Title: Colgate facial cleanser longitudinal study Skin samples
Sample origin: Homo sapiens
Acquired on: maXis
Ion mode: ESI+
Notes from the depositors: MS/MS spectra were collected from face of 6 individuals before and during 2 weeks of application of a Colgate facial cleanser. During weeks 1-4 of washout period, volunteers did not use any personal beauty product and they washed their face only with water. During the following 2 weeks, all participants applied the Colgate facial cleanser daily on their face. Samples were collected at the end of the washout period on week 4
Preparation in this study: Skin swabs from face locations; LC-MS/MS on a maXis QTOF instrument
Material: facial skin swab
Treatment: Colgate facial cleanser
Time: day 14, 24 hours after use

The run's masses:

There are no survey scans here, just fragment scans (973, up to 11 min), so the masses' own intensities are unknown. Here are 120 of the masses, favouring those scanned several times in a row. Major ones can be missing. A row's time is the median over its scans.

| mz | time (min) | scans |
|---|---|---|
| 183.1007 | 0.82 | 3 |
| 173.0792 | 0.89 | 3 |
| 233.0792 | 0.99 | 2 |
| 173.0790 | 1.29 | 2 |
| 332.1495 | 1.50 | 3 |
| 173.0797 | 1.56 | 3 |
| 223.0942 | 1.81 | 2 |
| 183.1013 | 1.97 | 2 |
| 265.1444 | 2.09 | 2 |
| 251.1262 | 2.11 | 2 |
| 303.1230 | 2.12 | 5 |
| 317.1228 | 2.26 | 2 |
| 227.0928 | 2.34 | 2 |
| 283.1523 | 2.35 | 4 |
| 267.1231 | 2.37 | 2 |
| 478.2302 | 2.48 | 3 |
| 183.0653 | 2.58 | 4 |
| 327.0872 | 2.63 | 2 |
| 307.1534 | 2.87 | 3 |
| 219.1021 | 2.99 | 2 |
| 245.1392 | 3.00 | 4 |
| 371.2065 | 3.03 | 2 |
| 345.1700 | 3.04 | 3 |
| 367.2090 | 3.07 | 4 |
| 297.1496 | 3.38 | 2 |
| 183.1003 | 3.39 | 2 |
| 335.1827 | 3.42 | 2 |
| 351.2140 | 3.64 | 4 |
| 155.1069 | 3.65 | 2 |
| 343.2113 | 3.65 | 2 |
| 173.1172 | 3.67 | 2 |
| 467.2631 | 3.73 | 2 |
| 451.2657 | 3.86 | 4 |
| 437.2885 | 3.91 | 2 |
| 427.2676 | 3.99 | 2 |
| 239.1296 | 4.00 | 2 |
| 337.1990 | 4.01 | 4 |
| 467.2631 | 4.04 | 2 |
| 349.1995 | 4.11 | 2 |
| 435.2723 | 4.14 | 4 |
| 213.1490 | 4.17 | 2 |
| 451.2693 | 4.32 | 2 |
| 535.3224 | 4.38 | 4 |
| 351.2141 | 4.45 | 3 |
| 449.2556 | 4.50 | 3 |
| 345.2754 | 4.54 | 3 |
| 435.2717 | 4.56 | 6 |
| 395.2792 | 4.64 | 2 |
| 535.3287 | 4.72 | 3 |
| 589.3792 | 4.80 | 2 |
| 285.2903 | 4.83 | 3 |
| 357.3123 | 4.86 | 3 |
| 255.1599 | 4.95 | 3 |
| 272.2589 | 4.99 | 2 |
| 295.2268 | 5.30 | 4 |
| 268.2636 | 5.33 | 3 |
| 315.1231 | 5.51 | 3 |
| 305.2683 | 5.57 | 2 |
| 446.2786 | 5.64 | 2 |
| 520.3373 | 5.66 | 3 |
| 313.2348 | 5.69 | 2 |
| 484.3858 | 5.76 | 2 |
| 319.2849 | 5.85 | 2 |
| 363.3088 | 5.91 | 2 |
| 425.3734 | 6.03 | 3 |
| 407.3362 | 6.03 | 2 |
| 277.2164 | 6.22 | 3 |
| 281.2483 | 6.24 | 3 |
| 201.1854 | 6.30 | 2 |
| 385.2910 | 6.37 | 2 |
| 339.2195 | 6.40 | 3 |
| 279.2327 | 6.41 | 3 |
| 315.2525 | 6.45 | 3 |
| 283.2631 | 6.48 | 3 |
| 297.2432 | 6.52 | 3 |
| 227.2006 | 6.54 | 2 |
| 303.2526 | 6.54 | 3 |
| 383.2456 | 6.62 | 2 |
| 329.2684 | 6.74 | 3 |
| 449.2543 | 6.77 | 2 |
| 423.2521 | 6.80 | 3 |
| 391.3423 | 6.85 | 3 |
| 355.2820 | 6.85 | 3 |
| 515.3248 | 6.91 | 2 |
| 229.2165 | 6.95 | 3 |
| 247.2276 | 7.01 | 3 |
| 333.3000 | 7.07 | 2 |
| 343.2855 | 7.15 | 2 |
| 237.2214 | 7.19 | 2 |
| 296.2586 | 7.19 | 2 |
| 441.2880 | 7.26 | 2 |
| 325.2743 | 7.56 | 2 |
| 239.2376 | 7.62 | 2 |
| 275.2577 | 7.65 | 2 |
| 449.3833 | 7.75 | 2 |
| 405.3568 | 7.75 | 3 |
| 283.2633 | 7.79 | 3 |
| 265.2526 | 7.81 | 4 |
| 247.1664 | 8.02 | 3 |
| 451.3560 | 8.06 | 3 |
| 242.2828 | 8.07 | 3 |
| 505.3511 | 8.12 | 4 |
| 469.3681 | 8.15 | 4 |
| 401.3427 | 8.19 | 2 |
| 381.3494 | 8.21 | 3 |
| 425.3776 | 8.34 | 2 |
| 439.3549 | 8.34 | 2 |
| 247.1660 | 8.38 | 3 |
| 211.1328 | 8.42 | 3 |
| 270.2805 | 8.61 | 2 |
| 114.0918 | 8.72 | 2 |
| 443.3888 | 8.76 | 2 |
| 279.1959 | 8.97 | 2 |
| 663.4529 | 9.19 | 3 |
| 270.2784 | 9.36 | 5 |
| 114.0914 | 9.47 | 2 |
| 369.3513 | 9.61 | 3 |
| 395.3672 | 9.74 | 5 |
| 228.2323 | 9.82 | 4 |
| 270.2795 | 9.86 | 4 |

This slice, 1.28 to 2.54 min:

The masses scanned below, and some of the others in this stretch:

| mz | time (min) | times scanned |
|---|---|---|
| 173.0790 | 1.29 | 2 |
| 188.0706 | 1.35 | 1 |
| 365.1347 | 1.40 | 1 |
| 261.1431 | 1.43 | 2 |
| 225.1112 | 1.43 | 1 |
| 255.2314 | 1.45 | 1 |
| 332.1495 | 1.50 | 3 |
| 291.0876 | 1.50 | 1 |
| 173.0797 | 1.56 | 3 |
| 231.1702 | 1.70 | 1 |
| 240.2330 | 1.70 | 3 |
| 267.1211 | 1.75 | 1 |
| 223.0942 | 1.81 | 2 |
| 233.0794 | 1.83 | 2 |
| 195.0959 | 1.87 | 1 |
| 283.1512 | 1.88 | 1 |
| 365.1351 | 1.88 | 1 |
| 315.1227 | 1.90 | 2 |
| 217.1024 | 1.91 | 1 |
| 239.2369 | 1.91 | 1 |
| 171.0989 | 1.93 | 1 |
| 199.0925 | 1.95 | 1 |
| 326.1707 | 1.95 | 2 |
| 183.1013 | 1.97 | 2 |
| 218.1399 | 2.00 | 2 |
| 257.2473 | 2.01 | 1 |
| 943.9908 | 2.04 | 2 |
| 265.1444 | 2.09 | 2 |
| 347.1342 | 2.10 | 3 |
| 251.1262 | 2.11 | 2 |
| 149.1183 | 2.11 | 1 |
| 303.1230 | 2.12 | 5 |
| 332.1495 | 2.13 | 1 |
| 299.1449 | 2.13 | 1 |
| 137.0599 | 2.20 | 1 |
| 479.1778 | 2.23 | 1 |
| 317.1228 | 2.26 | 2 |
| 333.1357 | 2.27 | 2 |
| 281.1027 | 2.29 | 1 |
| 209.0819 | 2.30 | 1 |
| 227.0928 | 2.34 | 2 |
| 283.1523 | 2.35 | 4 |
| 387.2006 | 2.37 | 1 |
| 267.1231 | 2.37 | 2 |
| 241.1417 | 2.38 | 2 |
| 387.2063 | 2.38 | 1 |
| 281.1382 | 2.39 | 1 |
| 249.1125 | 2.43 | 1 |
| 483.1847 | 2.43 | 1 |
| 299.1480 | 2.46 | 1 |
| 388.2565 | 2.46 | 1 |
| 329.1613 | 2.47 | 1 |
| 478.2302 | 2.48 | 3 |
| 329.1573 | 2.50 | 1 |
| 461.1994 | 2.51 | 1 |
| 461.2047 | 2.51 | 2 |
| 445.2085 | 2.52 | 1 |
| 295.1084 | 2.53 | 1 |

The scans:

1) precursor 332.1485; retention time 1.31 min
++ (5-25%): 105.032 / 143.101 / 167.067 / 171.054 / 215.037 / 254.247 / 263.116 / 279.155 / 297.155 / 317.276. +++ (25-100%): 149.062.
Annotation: Ion formula probably C18H22NO5+. Some main peaks are unassigned, so the spectrum may be mixed.

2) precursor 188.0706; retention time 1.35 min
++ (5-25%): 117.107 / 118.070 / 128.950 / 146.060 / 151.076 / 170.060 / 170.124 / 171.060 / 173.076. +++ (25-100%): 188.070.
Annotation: Composition C11H10NO2+; not identified further.

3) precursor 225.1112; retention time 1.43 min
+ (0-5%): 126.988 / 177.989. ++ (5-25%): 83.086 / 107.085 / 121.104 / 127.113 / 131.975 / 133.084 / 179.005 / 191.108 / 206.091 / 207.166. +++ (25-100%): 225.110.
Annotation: Ion formula probably C10H18NaO4+. A better scan would help confirm this.

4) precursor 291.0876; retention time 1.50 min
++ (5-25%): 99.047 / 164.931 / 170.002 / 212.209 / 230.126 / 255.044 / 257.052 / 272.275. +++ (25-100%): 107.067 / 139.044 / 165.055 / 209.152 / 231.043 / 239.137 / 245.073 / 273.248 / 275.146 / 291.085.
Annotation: Ion formula probably C15H15O6+. A better scan would help confirm this. Some main peaks are unassigned, so the spectrum may be mixed.

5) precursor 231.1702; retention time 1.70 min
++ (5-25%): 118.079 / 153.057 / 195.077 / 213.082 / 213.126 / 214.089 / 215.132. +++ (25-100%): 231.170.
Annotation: Composition C11H23N2O3+; not identified further. A better scan would help confirm this.

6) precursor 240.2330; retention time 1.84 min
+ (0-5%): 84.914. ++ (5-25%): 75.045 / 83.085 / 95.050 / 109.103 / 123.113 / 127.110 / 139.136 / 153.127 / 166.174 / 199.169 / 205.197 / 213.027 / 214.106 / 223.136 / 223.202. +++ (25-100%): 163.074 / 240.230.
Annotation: Ion formula probably C15H30NO+. A better scan would help confirm this.

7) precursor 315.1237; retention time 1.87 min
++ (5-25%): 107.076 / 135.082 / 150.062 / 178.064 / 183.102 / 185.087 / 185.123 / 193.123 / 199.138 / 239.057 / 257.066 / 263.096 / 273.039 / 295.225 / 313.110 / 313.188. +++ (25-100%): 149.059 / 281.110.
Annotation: Ion formula probably C18H19O5+. A better scan would help confirm this. Some main peaks are unassigned, so the spectrum may be mixed.

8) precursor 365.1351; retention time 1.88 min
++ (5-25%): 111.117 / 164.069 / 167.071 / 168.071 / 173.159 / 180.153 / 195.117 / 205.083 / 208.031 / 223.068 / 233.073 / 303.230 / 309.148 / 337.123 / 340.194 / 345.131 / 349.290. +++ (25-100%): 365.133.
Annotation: Ion formula probably C20H22NaO5+. This ion alone may not settle the call.

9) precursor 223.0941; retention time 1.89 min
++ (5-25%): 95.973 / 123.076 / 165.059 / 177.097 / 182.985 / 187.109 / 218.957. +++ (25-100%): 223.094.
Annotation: Ion formula probably C10H16NaO4+. A better scan would help confirm this.

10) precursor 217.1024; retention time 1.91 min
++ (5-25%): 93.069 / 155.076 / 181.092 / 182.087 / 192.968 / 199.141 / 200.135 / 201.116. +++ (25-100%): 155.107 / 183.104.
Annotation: Fragments with one fitting formula: 155.107 C9H15O2+, 93.069 C7H9+. Formula: undetermined. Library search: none.

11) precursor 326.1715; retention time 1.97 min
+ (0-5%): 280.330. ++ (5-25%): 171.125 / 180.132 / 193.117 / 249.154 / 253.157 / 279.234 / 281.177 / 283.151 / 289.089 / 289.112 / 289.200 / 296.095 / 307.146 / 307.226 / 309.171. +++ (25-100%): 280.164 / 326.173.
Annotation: Ion formula probably C15H24N3O5+. A better scan would help confirm this.

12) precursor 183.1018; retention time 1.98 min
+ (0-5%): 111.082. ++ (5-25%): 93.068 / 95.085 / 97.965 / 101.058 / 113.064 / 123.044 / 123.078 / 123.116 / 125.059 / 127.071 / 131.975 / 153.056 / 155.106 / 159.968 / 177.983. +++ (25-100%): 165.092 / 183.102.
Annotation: Ion formula probably C10H15O3+.

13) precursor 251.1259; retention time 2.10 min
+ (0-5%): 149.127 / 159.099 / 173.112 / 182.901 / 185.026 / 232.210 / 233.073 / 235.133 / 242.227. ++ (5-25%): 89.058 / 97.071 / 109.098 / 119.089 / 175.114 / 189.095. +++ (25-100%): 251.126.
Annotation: Ion formula probably C12H20NaO4+. A better scan would help confirm this.

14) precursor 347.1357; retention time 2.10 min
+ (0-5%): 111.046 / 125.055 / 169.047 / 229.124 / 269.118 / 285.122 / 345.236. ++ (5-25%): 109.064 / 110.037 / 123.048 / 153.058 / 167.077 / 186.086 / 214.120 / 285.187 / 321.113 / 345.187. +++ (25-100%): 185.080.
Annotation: C15H23O9+; most likely C15H22O9 as [M+H]+. No structure assigned. A better scan would help confirm this.
Annotated peaks:
- 109.064 = C7H9O+
- 185.080 = C9H13O4+

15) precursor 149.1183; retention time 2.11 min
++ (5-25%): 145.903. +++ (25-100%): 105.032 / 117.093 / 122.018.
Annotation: Ion formula probably C7H17O3+. A better scan would help confirm this.

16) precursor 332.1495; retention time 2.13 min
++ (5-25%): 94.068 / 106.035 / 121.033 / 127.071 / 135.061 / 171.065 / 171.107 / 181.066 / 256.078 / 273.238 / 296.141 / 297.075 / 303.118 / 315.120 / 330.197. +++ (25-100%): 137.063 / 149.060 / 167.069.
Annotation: Ion formula probably C18H22NO5+.

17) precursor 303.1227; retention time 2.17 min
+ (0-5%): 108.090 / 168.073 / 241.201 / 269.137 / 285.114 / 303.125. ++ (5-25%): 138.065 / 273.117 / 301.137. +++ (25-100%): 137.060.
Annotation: C17H19O5+; most likely C17H18O5 as [M+H]+. No structure assigned.
Annotated peaks:
- 137.060 = C8H9O2+
- 303.125 = precursor

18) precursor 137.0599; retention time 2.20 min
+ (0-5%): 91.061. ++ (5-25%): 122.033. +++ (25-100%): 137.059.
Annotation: Composition C8H9O2+; not identified further. A better scan would help confirm this.

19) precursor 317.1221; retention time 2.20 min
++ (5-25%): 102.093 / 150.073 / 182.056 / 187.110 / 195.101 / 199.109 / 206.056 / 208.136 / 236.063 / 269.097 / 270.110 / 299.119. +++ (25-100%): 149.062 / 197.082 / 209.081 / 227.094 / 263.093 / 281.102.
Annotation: Ion formula probably C14H21O8+. A better scan would help confirm this. Some main peaks are unassigned, so the spectrum may be mixed.

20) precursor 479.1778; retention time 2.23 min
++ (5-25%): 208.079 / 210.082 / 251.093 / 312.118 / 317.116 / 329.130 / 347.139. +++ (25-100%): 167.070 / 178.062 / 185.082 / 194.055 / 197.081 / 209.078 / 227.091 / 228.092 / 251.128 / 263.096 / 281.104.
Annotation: Composition C20H31O13+; not identified further. A better scan would help confirm this.

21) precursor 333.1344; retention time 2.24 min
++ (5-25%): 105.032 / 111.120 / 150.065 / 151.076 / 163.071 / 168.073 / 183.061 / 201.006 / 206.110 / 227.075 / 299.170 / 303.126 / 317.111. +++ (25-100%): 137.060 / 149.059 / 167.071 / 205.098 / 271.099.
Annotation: Ion formula probably C18H21O6+.

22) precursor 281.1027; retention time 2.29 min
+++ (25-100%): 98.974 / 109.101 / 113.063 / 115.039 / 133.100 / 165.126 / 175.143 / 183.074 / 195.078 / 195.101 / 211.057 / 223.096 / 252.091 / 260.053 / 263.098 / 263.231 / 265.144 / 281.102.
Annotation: Ion formula probably C14H17O6+. A better scan would help confirm this.

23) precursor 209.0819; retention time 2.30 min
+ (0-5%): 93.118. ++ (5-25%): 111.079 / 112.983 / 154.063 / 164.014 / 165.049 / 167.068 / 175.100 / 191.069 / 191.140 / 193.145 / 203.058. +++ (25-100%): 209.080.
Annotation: Ion formula probably C11H13O4+. A better scan would help confirm this.

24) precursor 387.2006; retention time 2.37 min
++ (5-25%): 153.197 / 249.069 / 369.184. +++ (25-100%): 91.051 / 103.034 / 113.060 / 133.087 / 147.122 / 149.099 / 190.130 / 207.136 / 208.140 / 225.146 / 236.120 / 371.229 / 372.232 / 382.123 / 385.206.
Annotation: Ion formula probably C19H31O8+. Some main peaks are unassigned, so the spectrum may be mixed.

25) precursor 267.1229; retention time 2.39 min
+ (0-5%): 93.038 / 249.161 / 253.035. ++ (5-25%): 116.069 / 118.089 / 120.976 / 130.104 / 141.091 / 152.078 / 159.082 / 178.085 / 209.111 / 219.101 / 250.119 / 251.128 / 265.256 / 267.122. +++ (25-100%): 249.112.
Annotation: Ion formula probably C14H19O5+.
Annotated peaks:
- 141.091 = C8H13O2+
- 219.101 = C13H15O3+
- 249.112 = C14H17O4+
- 267.122 = precursor

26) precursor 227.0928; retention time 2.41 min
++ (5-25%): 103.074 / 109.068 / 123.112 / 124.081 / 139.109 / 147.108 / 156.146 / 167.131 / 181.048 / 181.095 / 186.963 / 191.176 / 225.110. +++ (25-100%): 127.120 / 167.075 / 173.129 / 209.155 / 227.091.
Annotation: Ion formula probably C11H15O5+. A better scan would help confirm this. Some main peaks are unassigned, so the spectrum may be mixed.

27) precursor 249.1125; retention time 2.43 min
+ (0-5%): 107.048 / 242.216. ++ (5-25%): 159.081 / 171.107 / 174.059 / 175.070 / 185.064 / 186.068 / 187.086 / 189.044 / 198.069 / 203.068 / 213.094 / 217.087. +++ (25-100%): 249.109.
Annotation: Ion formula probably C14H17O4+.

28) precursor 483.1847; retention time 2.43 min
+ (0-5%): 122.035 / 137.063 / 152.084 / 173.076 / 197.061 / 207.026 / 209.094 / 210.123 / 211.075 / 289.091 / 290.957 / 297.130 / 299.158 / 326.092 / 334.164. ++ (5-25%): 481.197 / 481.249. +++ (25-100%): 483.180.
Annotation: Ion formula probably C21H32NaO11+. This ion alone may not settle the call.

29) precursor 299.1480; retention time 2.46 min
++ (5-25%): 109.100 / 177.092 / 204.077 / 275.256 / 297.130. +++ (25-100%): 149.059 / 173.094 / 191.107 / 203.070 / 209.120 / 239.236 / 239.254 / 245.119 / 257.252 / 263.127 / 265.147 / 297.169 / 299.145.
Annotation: Mass differences fit 2 H2O to 263.127. Formula: undetermined. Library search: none.

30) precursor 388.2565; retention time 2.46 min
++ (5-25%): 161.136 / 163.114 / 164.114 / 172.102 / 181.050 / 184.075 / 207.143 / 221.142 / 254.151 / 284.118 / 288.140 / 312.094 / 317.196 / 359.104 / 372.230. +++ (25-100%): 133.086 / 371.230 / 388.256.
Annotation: [M+NH4]+ of C16H34O9; best candidate, uncertain: Octaethylene glycol, OCCOCCOCCOCCOCCOCCOCCOCCO. A better scan would help confirm this.
Annotated peaks:
- 133.086 = C6H13O3+
- 181.050 = C9H9O4+
- 317.196 = C16H29O6+
- 371.230 = C16H35O9+
- 388.256 = precursor
Possible structures for C16H34O9 [M+NH4]+ (probability):
- Octaethylene glycol, OCCOCCOCCOCCOCCOCCOCCOCCO 70%
- other 30%

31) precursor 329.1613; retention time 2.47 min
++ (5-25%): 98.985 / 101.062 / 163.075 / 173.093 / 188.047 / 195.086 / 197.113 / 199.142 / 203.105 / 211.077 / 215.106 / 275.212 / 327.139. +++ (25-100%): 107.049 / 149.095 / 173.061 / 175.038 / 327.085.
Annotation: C16H25O7+; most likely C16H24O7 as [M+H]+. No structure assigned. A better scan would help confirm this.
Annotated peaks:
- 107.049 = C7H7O+
- 149.095 = C10H13O+
- 163.075 = C10H11O2+
- 175.038 = C10H7O3+
- 195.086 = C7H15O6+
- 203.105 = C13H15O2+
- 215.106 = C14H15O2+
Possible structures for C16H24O7 [M+H]+ (probability):
- Rhododendrin, CC(CCc1ccc(O)cc1)OC1OC(CO)C(O)C(O)C1O 31%
- CC(O)CCc1ccc(OC2OC(CO)C(O)C(O)C2O)cc1 4%
- other 65%

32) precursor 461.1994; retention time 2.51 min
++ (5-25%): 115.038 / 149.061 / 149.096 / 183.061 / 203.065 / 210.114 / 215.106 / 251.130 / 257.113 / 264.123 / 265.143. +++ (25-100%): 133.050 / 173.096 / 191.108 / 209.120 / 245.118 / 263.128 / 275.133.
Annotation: Tentatively CC(CCc1ccc(O)cc1)OC1OC(COC2OCC(O)(CO)C2O)C(O)C(O)C1O or a related isomer (C21H32O11, [M+H]+).
Annotated peaks:
- 115.038 = C5H7O3+
- 133.050 = C5H9O4+
- 149.096 = C10H13O+
- 173.096 = C12H13O+
- 191.108 = C12H15O2+
- 215.106 = C14H15O2+
- 245.118 = C15H17O3+
- 263.128 = C15H19O4+
- 265.143 = C15H21O4+

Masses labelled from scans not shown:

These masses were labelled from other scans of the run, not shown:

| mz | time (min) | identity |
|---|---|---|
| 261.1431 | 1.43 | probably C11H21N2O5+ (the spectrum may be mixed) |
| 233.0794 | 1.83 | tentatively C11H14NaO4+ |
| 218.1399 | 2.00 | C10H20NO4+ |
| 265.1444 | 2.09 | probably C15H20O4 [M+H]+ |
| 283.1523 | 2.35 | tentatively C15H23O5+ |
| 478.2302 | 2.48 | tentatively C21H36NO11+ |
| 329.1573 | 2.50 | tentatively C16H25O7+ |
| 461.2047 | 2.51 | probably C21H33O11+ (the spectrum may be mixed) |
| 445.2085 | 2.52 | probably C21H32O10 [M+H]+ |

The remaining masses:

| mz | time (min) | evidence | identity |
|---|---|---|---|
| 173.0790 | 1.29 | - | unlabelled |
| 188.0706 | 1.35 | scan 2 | probably C11H10NO2+ |
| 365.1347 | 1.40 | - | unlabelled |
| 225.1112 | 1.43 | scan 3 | tentatively C10H18NaO4+ |
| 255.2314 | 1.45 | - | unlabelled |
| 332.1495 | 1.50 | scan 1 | tentatively C18H22NO5+ (the spectrum may be mixed) |
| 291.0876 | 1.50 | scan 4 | tentatively C15H15O6+ (the spectrum may be mixed) |
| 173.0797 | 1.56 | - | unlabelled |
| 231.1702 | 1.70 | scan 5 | probably C11H23N2O3+ |
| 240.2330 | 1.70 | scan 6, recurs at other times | tentatively C15H30NO+ (perhaps background, or a peak's tail) |
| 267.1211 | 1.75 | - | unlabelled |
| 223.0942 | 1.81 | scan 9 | tentatively C10H16NaO4+ |
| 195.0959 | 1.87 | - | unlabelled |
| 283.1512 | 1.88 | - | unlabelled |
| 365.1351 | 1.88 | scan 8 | tentatively C20H22NaO5+ |
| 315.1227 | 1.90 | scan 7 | tentatively C18H19O5+ (the spectrum may be mixed) |
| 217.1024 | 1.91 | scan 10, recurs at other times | unlabelled (perhaps background, or a peak's tail) |
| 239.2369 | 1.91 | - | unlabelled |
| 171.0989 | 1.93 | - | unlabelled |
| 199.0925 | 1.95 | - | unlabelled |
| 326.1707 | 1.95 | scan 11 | tentatively C15H24N3O5+ |
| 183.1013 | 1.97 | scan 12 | tentatively C10H15O3+ |
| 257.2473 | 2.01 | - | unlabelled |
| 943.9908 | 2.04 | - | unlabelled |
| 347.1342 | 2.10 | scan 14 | probably C15H22O9 [M+H]+ |
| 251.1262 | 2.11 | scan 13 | tentatively C12H20NaO4+ |
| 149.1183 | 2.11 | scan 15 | tentatively C7H17O3+ |
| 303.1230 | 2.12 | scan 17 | probably C17H18O5 [M+H]+ |
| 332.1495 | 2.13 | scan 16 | tentatively C18H22NO5+ |
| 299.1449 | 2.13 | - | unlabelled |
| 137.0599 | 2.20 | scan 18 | probably C8H9O2+ |
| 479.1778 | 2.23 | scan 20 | probably C20H31O13+ |
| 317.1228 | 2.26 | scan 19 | tentatively C14H21O8+ (the spectrum may be mixed) |
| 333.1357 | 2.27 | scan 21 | tentatively C18H21O6+ |
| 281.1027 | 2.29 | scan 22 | tentatively C14H17O6+ |
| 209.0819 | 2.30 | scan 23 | tentatively C11H13O4+ |
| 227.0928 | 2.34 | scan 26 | tentatively C11H15O5+ (the spectrum may be mixed) |
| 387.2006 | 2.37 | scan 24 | tentatively C19H31O8+ (the spectrum may be mixed) |
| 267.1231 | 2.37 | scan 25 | tentatively C14H19O5+ |
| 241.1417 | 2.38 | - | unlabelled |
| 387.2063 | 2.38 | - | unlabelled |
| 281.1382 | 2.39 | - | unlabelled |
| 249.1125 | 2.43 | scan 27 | tentatively C14H17O4+ |
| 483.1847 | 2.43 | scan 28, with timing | probably [M+Na]+ of the molecule that gives 461.1994 (C21H32O11) |
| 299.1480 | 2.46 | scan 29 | unlabelled |
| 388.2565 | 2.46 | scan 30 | tentatively Octaethylene glycol, C16H34O9 [M+NH4]+, usually a lab contaminant |
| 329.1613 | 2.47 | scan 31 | probably C16H24O7 [M+H]+ |
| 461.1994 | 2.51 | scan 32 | tentatively CC(CCc1ccc(O)cc1)OC1OC(COC2OCC(O)(CO)C2O)C(O)C(O)C1O or an isomer, C21H32O11 [M+H]+ |
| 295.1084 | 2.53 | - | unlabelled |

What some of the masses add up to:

- At 2.51 min, 2 masses probably come from one molecule, tentatively CC(CCc1ccc(O)cc1)OC1OC(COC2OCC(O)(CO)C2O)C(O)C(O)C1O or an isomer (C21H32O11): 461.1994 [M+H]+ and 483.1847 [M+Na]+.